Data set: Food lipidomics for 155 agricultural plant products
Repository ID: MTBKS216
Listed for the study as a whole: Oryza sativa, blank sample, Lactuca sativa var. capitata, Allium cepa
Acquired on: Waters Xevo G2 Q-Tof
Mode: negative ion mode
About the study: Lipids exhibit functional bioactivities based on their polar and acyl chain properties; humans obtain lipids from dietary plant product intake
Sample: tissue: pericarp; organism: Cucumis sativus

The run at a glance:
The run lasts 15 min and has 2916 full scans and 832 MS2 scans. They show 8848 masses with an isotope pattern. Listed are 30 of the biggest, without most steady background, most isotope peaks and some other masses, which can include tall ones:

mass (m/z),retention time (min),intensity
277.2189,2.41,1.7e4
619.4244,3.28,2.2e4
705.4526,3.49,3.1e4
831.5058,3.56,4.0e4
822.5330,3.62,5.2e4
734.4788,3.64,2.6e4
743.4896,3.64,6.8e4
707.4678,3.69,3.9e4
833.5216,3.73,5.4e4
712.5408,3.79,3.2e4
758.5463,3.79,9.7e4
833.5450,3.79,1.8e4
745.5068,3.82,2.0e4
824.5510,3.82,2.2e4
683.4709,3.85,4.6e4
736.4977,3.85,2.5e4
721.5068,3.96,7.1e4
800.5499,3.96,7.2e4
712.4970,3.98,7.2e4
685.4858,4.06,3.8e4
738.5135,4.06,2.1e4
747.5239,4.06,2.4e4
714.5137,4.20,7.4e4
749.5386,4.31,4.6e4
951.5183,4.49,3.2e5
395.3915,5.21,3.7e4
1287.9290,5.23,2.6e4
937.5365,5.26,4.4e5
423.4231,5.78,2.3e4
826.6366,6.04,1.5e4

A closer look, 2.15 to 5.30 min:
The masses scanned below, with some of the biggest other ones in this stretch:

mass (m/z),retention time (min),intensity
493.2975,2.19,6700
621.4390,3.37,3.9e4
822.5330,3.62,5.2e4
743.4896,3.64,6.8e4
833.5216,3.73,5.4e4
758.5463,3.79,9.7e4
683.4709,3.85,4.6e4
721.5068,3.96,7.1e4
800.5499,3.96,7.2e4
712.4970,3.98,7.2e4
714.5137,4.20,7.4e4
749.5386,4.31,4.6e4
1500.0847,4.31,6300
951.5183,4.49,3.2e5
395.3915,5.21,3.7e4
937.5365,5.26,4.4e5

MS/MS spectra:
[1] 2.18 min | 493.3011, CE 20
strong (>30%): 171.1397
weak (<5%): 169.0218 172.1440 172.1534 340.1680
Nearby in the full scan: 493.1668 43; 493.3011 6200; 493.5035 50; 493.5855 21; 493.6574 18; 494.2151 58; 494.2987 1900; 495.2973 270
[M-H]- of C24H47O8P; best candidate, uncertain: CCCCCCCCCC(=O)OCC(COP(=O)(O)OC)OC(=O)CCCCCCCCC. (p = 0.55).
Candidates for C24H47O8P [M-H]-, with the chance of each: 55% CCCCCCCCCC(=O)OCC(COP(=O)(O)OC)OC(=O)CCCCCCCCC; 3% CCCCCCCCCC(=O)OCC(COP(=O)(O)OCC)OC(=O)CCCCCCCC; 42% other
Peaks: 171.1397 = C10H19O2-

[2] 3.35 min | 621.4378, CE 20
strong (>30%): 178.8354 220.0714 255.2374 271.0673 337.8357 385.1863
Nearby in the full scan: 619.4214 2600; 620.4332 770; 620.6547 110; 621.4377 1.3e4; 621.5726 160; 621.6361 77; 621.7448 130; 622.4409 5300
Composition C36H61O8-; not identified further. A better scan would help confirm this. Much of the strong signal is not assigned to this ion.

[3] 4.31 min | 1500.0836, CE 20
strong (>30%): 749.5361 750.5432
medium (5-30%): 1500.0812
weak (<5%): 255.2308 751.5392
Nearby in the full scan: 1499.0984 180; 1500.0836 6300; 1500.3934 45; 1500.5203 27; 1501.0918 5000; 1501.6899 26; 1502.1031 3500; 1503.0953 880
Composition C80H157O20P2-; not identified further. This ion alone may not settle the call. Much of the strong signal is not assigned to this ion.

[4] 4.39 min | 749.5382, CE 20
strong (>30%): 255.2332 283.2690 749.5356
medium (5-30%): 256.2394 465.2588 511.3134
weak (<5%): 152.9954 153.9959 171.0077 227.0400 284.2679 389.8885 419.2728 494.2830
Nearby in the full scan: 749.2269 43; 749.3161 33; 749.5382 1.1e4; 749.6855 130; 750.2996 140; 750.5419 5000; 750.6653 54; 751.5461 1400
PG 34:0, C40H79O10P, [M-H]- (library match).
Peaks: 749.5356 = C40H78O10P- (precursor); 255.2332 = C16H31O2-; 152.9954 = C3H6O5P-

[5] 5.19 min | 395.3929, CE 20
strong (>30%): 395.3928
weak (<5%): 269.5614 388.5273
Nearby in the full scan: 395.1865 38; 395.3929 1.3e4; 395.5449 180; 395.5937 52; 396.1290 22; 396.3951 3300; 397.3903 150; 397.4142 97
Composition C26H51O2-; not identified further. A better scan would help confirm this.

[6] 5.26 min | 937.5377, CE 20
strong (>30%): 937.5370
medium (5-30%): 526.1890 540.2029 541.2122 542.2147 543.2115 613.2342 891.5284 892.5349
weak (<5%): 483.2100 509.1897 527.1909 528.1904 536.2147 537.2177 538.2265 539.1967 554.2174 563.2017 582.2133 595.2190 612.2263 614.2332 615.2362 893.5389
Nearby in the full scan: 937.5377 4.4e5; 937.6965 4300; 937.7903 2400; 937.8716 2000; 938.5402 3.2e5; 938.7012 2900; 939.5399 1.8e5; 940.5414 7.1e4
Losses from the precursor: CO2 to 893.5389, CH2O2 to 891.5284.

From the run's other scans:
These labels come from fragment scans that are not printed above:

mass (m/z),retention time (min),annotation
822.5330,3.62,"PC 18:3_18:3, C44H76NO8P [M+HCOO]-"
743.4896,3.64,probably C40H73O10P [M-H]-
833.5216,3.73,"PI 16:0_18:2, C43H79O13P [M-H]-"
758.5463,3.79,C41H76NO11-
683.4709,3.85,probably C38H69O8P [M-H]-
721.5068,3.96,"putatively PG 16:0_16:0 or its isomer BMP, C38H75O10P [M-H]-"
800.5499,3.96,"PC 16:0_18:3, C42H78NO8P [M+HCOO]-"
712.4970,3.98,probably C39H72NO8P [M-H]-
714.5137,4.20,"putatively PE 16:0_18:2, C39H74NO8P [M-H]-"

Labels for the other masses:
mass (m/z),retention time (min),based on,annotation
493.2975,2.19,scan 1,"tentatively CCCCCCCCCC(=O)OCC(COP(=O)(O)OC)OC(=O)CCCCCCCCC, C24H47O8P [M-H]-"
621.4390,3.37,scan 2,probably C36H61O8- (the spectrum may be mixed)
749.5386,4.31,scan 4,"putatively PG 34:0 or its isomer BMP, C40H79O10P [M-H]-"
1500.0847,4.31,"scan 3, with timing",probably [2M-H]- of the molecule that gives 749.5386 (putatively PG 34:0 or its isomer BMP)
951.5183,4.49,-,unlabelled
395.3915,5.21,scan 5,probably C26H51O2-
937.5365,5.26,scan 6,unlabelled

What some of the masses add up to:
- At 4.31 min, 2 masses probably come from one molecule, putatively PG 34:0 or its isomer BMP (C40H79O10P): 749.5386 [M-H]- and 1500.0847 [2M-H]-.